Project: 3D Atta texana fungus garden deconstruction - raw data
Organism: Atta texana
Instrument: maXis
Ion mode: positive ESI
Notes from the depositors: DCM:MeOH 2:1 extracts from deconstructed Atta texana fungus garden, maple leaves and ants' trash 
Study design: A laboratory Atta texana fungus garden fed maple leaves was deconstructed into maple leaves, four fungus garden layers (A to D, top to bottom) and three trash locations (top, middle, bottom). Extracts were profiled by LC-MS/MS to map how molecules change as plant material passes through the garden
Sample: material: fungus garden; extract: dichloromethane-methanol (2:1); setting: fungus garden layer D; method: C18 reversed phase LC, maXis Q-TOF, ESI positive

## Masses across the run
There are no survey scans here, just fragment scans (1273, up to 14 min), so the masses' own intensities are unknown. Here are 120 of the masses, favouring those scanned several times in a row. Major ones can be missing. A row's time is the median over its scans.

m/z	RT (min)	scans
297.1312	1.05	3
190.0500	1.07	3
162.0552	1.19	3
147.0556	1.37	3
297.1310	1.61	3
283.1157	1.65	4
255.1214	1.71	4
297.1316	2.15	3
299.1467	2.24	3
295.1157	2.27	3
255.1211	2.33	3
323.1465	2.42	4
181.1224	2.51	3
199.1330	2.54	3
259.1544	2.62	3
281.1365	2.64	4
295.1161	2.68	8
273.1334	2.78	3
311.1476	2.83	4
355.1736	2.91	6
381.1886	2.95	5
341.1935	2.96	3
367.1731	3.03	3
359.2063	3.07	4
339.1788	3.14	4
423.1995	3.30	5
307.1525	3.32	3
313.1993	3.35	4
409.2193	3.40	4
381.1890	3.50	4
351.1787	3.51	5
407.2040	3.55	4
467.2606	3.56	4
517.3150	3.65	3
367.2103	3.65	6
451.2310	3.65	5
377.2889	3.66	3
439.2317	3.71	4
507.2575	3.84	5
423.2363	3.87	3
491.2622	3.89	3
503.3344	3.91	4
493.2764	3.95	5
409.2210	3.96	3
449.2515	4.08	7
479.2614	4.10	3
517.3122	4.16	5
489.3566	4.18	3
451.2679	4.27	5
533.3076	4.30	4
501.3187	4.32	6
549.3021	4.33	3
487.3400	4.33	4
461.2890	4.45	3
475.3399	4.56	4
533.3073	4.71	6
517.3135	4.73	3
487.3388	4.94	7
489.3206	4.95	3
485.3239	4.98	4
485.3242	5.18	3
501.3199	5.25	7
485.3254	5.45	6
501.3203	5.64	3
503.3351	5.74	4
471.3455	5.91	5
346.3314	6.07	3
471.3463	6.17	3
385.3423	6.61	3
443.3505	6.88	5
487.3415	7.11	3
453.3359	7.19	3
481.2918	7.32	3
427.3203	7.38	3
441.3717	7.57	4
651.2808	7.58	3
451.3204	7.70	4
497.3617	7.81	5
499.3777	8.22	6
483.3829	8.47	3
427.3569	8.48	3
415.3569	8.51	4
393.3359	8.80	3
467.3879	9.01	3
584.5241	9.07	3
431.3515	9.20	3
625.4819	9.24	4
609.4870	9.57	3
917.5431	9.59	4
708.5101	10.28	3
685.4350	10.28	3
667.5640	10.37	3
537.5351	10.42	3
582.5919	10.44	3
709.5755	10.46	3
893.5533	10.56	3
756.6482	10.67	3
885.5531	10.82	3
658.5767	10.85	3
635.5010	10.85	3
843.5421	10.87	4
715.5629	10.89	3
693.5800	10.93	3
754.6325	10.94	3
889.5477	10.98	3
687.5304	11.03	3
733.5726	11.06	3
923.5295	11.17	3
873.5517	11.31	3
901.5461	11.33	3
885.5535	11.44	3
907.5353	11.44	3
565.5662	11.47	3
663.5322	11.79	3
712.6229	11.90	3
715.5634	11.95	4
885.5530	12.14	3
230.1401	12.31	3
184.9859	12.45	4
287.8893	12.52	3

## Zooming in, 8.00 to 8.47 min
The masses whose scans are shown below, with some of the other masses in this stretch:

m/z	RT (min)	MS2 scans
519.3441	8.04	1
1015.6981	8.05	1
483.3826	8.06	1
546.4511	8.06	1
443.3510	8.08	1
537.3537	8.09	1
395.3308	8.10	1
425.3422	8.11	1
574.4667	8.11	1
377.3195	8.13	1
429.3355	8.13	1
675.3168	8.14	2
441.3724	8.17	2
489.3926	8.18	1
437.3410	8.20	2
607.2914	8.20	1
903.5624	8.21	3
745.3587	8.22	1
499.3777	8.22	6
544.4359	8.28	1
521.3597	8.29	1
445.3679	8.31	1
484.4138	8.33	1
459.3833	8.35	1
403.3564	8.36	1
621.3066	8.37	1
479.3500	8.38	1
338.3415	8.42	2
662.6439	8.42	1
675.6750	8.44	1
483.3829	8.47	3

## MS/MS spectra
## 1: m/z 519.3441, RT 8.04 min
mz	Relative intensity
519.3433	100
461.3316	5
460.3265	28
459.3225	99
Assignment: Composition C32H48NaO4+; not identified further. This ion alone may not settle the call. Estimated probability 0.97.
Peaks: 519.3433: precursor; 459.3225: C30H44NaO2+ loss of C2H4O2

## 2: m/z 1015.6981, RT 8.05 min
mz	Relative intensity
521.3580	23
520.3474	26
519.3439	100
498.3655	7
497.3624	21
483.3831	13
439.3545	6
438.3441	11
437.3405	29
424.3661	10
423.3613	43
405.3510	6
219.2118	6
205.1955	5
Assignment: Ion formula probably C64H96NaO8+. Estimated probability 0.82.
Peaks: 497.3624: C32H49O4+; 483.3831: C32H51O3+; 405.3510: C30H45+; 205.1955: C15H25+

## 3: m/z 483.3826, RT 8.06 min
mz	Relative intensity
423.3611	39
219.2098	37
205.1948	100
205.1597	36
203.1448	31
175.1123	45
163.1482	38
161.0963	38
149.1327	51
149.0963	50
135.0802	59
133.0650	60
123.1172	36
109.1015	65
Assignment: C32H51O3+; most likely C32H50O3 as [M+H]+. No structure assigned. Estimated probability 0.98.
Peaks: 423.3611: C30H47O+ loss of C2H4O2; 219.2098: C16H27+; 205.1948: C15H25+; 175.1123: C12H15O+; 163.1482: C12H19+; 161.0963: C11H13O+; 149.1327: C11H17+; 149.0963: C10H13O+; 135.0802: C9H11O+; 133.0650: C9H9O+; 123.1172: C9H15+; 109.1015: C8H13+

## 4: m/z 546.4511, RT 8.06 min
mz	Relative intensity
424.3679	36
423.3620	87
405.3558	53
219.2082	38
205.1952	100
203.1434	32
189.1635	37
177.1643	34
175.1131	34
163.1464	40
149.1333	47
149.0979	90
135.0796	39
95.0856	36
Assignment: C34H60NO4+; most likely C34H56O4 as [M+NH4]+. No structure assigned.

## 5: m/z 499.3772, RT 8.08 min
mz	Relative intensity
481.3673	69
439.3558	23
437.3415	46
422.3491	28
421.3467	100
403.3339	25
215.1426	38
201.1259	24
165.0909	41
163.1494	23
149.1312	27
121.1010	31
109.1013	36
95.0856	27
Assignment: Composition C32H51O4+; not identified further. Estimated probability 1.00.
Peaks: 481.3673: C32H49O3+ loss of H2O; 439.3558: C30H47O2+ loss of C2H4O2; 437.3415: C30H45O2+ loss of C2H6O2; 421.3467: C30H45O+ loss of C2H6O3; 403.3339: C30H43+; 215.1426: C15H19O+; 165.0909: C10H13O2+; 109.1013: C8H13+; 95.0856: C7H11+

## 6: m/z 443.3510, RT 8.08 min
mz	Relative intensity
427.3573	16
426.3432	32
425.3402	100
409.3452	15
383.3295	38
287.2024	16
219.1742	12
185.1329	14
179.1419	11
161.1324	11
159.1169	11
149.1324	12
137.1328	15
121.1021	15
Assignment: C29H47O3+; most likely C29H46O3 as [M+H]+. No structure assigned. Estimated probability 0.83.
Peaks: 425.3402: C29H45O2+ loss of H2O; 383.3295: C27H43O+ loss of C2H4O2; 219.1742: C15H23O+; 185.1329: C14H17+; 179.1419: C12H19O+; 161.1324: C12H17+; 159.1169: C12H15+; 149.1324: C11H17+; 137.1328: C10H17+

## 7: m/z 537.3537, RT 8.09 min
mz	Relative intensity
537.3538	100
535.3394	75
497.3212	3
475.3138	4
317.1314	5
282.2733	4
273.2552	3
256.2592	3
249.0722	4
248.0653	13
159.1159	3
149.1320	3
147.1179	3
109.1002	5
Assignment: Ion formula probably C32H50NaO5+.

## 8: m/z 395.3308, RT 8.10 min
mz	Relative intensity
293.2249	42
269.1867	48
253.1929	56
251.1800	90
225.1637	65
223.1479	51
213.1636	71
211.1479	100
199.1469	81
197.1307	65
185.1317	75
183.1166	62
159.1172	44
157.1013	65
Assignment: Composition C28H43O+; not identified further. Estimated probability 1.00. Likely class: Steroids and steroid derivatives.
Peaks: 293.2249: C22H29+; 251.1800: C19H23+; 225.1637: C17H21+; 223.1479: C17H19+; 213.1636: C16H21+; 211.1479: C16H19+; 199.1469: C15H19+; 185.1317: C14H17+; 183.1166: C14H15+; 159.1172: C12H15+; 157.1013: C12H13+

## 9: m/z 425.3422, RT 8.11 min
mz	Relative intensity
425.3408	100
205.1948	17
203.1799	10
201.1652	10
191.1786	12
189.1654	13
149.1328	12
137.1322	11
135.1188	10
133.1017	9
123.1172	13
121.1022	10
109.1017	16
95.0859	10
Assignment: Composition C29H45O2+; not identified further. Estimated probability 0.99.
Peaks: 425.3408: precursor; 205.1948: C15H25+; 203.1799: C15H23+; 191.1786: C14H23+; 149.1328: C11H17+; 137.1322: C10H17+; 123.1172: C9H15+; 109.1017: C8H13+; 95.0859: C7H11+

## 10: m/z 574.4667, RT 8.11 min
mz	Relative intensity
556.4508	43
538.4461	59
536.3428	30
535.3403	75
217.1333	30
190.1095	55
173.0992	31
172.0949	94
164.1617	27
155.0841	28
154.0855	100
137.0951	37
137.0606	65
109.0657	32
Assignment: Ion formula probably C32H64NO7+. This scan alone may not settle the call.

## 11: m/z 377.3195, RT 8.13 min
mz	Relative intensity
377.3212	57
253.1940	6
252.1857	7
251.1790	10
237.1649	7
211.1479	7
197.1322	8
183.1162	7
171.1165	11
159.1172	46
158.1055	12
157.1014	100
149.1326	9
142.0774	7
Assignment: Ion formula probably C28H41+. Estimated probability 0.75.
Peaks: 377.3212: precursor; 253.1940: C19H25+; 251.1790: C19H23+; 211.1479: C16H19+; 197.1322: C15H17+; 183.1162: C14H15+; 171.1165: C13H15+; 159.1172: C12H15+; 157.1014: C12H13+; 149.1326: C11H17+

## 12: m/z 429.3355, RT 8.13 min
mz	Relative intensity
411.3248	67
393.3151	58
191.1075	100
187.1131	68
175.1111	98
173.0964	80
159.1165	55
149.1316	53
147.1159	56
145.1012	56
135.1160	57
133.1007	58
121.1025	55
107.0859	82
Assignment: C28H45O3+; most likely C28H44O3 as [M+H]+. No structure assigned. Estimated probability 0.77.
Chance of each structure for C28H44O3 [M+H]+: Ergosterol peroxide, CC(C)C(C)C=CC(C)C1CCC2C1(C)CCC1C23C=CC2(CC(O)CCC12C)OO3 0.30; CC(C)CC=CC(C)C1CCC2C1(C)CCC1C23C=CC2(CC(C)(O)CCC12C)OO3 0.09; CC(C)C(C)C=CC(C)C1CCC2(C)C1CCC1C3(C)CCC(O)CC34C=CC12OO4 0.04; something else 0.57
Peaks: 411.3248: C28H43O2+ loss of H2O; 393.3151: C28H41O+ loss of 2 H2O; 191.1075: C12H15O2+; 175.1111: C12H15O+; 173.0964: C12H13O+; 159.1165: C12H15+; 149.1316: C11H17+; 107.0859: C8H11+

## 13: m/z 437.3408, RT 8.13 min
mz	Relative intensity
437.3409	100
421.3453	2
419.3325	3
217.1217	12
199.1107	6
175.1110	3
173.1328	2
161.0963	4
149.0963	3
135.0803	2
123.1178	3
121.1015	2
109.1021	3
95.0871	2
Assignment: Composition C30H45O2+; not identified further. Estimated probability 1.00.
Peaks: 437.3409: precursor; 419.3325: C30H43O+ loss of H2O; 217.1217: C14H17O2+; 199.1107: C14H15O+; 175.1110: C12H15O+; 173.1328: C13H17+; 161.0963: C11H13O+; 149.0963: C10H13O+; 135.0803: C9H11O+; 109.1021: C8H13+

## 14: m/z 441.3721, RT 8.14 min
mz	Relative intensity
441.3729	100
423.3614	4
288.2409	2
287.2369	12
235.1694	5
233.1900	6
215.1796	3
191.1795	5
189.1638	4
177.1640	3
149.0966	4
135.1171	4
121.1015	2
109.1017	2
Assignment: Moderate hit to 11-oxo-alpha-amyrin, CC1CCC2(C)CCC3(C)C(=CC(=O)C4C5(C)CCC(O)C(C)(C)C5CCC43C)C2C1C; C30H48O2 as [M+H]+. The formula is firmer than the structure.
Peaks: 441.3729: precursor; 423.3614: C30H47O+ loss of H2O; 287.2369: C20H31O+; 235.1694: C15H23O2+; 233.1900: C16H25O+; 215.1796: C16H23+; 191.1795: C14H23+; 189.1638: C14H21+; 177.1640: C13H21+; 149.0966: C10H13O+; 109.1017: C8H13+

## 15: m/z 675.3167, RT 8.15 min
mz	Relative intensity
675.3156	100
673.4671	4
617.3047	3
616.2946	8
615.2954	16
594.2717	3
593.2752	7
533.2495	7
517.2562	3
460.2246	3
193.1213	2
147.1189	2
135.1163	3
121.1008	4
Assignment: Ion formula probably C40H43N4O6+. Estimated probability 0.58.
Peaks: 675.3156: precursor; 616.2946: C39H40N2O5+•; 615.2954: C38H39N4O4+ loss of C2H4O2; 593.2752: C35H37N4O5+ loss of C5H6O; 517.2562: C32H37O6+; 193.1213: C12H17O2+

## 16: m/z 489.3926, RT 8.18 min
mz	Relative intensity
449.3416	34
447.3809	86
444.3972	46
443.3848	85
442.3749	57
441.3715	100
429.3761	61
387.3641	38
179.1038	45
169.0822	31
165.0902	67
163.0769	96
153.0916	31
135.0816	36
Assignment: Losses from the precursor: C2H2O to 447.3809. By mass alone: 153.0916 C9H13O2+.

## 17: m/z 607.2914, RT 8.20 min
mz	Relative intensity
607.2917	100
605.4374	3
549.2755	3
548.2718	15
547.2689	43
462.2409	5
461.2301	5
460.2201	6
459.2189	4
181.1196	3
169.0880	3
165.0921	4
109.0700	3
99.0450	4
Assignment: Ion formula probably C36H39N4O5+. This scan alone may not settle the call. Estimated probability 0.82.
Peaks: 607.2917: precursor; 547.2689: C34H35N4O3+ loss of C2H4O2; 99.0450: C5H7O2+

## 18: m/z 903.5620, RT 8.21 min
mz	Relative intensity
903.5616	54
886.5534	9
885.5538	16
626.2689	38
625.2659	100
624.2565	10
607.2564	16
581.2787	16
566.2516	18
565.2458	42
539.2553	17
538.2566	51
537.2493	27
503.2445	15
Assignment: C55H75N4O7+; most likely C55H74N4O7 as [M+H]+. No structure assigned. This scan alone may not settle the call. Estimated probability 0.74.
Peaks: 903.5616: precursor; 885.5538: C55H73N4O6+ loss of H2O; 625.2659: C35H37N4O7+; 624.2565: C35H36N4O7+•; 607.2564: C35H35N4O6+; 581.2787: C36H39NO6+•; 565.2458: C33H33N4O5+; 537.2493: C32H33N4O4+

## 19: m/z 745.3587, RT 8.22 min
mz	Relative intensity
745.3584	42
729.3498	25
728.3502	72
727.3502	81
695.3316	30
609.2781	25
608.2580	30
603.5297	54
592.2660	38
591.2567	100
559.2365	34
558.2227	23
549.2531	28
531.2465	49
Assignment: Ion formula probably C44H49N4O7+. Estimated probability 0.55.
Peaks: 745.3584: precursor; 727.3502: C44H47N4O6+ loss of H2O; 609.2781: C43H35N3O+•; 608.2580: C41H36O5+•; 592.2660: C37H38NO6+; 591.2567: C35H35N4O5+; 559.2365: C36H33NO5+•; 558.2227: C31H32N3O7+; 549.2531: C38H33N2O2+; 531.2465: C31H35N2O6+

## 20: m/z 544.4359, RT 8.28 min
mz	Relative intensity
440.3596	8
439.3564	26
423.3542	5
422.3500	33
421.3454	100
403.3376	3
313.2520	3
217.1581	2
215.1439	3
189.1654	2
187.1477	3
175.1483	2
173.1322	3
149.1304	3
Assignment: C34H58NO4+; most likely C34H54O4 as [M+NH4]+. No structure assigned. Some main peaks are unassigned, so the spectrum may be mixed.

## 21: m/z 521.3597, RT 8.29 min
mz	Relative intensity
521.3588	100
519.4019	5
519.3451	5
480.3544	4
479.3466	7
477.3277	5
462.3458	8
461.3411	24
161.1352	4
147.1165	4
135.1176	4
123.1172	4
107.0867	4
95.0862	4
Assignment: Ion formula probably C32H50NaO4+. Estimated probability 0.81.
Peaks: 521.3588: precursor; 479.3466: C30H48NaO3+ loss of C2H2O; 461.3411: C32H45O2+; 123.1172: C9H15+; 95.0862: C7H11+

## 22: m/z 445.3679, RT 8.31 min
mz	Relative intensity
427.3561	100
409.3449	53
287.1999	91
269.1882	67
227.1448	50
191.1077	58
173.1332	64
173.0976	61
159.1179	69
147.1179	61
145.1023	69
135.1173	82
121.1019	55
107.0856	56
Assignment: C29H49O3+; most likely C29H48O3 as [M+H]+. No structure assigned. Estimated probability 0.74.
Peaks: 427.3561: C29H47O2+ loss of H2O; 409.3449: C29H45O+ loss of 2 H2O; 287.1999: C19H27O2+; 173.1332: C13H17+; 107.0856: C8H11+

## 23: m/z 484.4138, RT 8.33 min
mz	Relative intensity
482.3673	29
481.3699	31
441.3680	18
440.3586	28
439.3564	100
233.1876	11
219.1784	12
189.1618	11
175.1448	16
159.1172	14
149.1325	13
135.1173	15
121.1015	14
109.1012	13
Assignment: Ion formula probably C32H54NO2+. This scan alone may not settle the call.

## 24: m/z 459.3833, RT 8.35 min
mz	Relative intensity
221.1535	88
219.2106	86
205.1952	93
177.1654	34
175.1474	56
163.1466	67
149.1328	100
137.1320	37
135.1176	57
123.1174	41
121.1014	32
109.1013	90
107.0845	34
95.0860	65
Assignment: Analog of Alpha-Boswellic acid (CC1(C)CCC2(C)CCC3(C)C(=CCC4C5(C)CCC(O)C(C)(C(=O)O)C5CCC43C)C2C1); mass difference +2.0157, +H2. So [M+H]+ of C30H50O3. The link is tentative.
Peaks: 221.1535: C14H21O2+; 219.2106: C16H27+; 205.1952: C15H25+; 175.1474: C13H19+; 149.1328: C11H17+; 137.1320: C10H17+; 123.1174: C9H15+; 109.1013: C8H13+; 107.0845: C8H11+; 95.0860: C7H11+

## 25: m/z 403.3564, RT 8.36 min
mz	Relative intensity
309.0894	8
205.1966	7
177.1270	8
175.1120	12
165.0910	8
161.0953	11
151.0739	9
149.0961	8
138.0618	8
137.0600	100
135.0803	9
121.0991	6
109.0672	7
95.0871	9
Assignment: C27H47O2+; most likely C27H46O2 as [M+H]+. No structure assigned. Estimated probability 0.83. Likely class: Prenol lipids.
Peaks: 177.1270: C12H17O+; 175.1120: C12H15O+; 165.0910: C10H13O2+; 161.0953: C11H13O+; 149.0961: C10H13O+; 137.0600: C8H9O2+; 135.0803: C9H11O+

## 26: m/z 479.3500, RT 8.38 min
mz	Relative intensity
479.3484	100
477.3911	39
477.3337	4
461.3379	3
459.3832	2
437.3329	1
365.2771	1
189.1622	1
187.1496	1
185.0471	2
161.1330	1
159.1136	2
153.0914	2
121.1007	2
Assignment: Ion formula probably C30H48NaO3+. This scan alone may not settle the call.

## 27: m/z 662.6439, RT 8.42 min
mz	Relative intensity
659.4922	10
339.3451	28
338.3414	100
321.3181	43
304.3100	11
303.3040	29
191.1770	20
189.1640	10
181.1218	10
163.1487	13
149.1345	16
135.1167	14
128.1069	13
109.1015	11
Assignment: Ion formula probably C43H84NO3+. This scan alone may not settle the call. Estimated probability 0.76.
Peaks: 338.3414: C22H44NO+; 303.3040: C22H39+; 189.1640: C14H21+; 181.1218: C11H17O2+; 163.1487: C12H19+; 128.1069: C7H14NO+; 109.1015: C8H13+

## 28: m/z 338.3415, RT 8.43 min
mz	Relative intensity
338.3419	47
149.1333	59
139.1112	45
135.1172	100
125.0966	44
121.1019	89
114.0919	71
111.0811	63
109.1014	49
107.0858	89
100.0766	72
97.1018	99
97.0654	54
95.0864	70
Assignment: A weak lead: FA 22:1 amide, C22H43NO, [M+H]+. Estimated probability 0.51.
Peaks: 338.3419: precursor; 149.1333: C11H17+; 139.1112: C9H15O+; 125.0966: C8H13O+; 114.0919: C6H12NO+; 111.0811: C7H11O+; 109.1014: C8H13+; 107.0858: C8H11+; 97.1018: C7H13+; 97.0654: C6H9O+; 95.0864: C7H11+

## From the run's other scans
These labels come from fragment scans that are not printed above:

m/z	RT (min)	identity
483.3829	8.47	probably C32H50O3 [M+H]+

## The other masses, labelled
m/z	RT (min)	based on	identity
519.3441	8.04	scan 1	probably C32H48NaO4+
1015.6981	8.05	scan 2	tentatively C64H96NaO8+
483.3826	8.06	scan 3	probably C32H50O3 [M+H]+
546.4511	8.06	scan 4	probably C34H56O4 [M+NH4]+
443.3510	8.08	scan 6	probably C29H46O3 [M+H]+
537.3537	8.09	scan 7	tentatively C32H50NaO5+
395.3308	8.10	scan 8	C28H43O+
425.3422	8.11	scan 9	C29H45O2+
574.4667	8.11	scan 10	tentatively C32H64NO7+
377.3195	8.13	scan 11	tentatively C28H41+
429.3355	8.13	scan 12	probably C28H44O3 [M+H]+
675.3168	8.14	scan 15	tentatively C40H43N4O6+
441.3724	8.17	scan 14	tentatively 11-oxo-alpha-amyrin or an isomer, C30H48O2 [M+H]+
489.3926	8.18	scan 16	not assigned
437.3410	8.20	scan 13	C30H45O2+
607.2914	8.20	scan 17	tentatively C36H39N4O5+
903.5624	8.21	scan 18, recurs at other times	probably C55H74N4O7 [M+H]+ (perhaps background, or a peak's tail)
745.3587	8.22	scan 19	tentatively C44H49N4O7+
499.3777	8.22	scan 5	C32H51O4+
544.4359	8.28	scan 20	probably C34H54O4 [M+NH4]+ (the spectrum may be mixed)
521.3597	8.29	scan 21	tentatively C32H50NaO4+
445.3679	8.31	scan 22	probably C29H48O3 [M+H]+
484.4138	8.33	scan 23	tentatively C32H54NO2+
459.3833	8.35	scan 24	probably C30H50O3 [M+H]+
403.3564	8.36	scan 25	probably C27H46O2 [M+H]+
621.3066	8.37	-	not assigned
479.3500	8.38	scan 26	tentatively C30H48NaO3+
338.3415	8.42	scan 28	tentatively FA 22:1 amide, C22H43NO [M+H]+, usually a lab contaminant
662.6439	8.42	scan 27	tentatively C43H84NO3+
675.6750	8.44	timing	probably [2M+H]+ of the molecule that gives 338.3415 (tentatively FA 22:1 amide), usually a lab contaminant

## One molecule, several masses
- At 8.42 min, 2 masses probably come from one molecule, tentatively FA 22:1 amide (C22H43NO), usually a lab contaminant: 338.3415 [M+H]+ and 675.6750 [2M+H]+.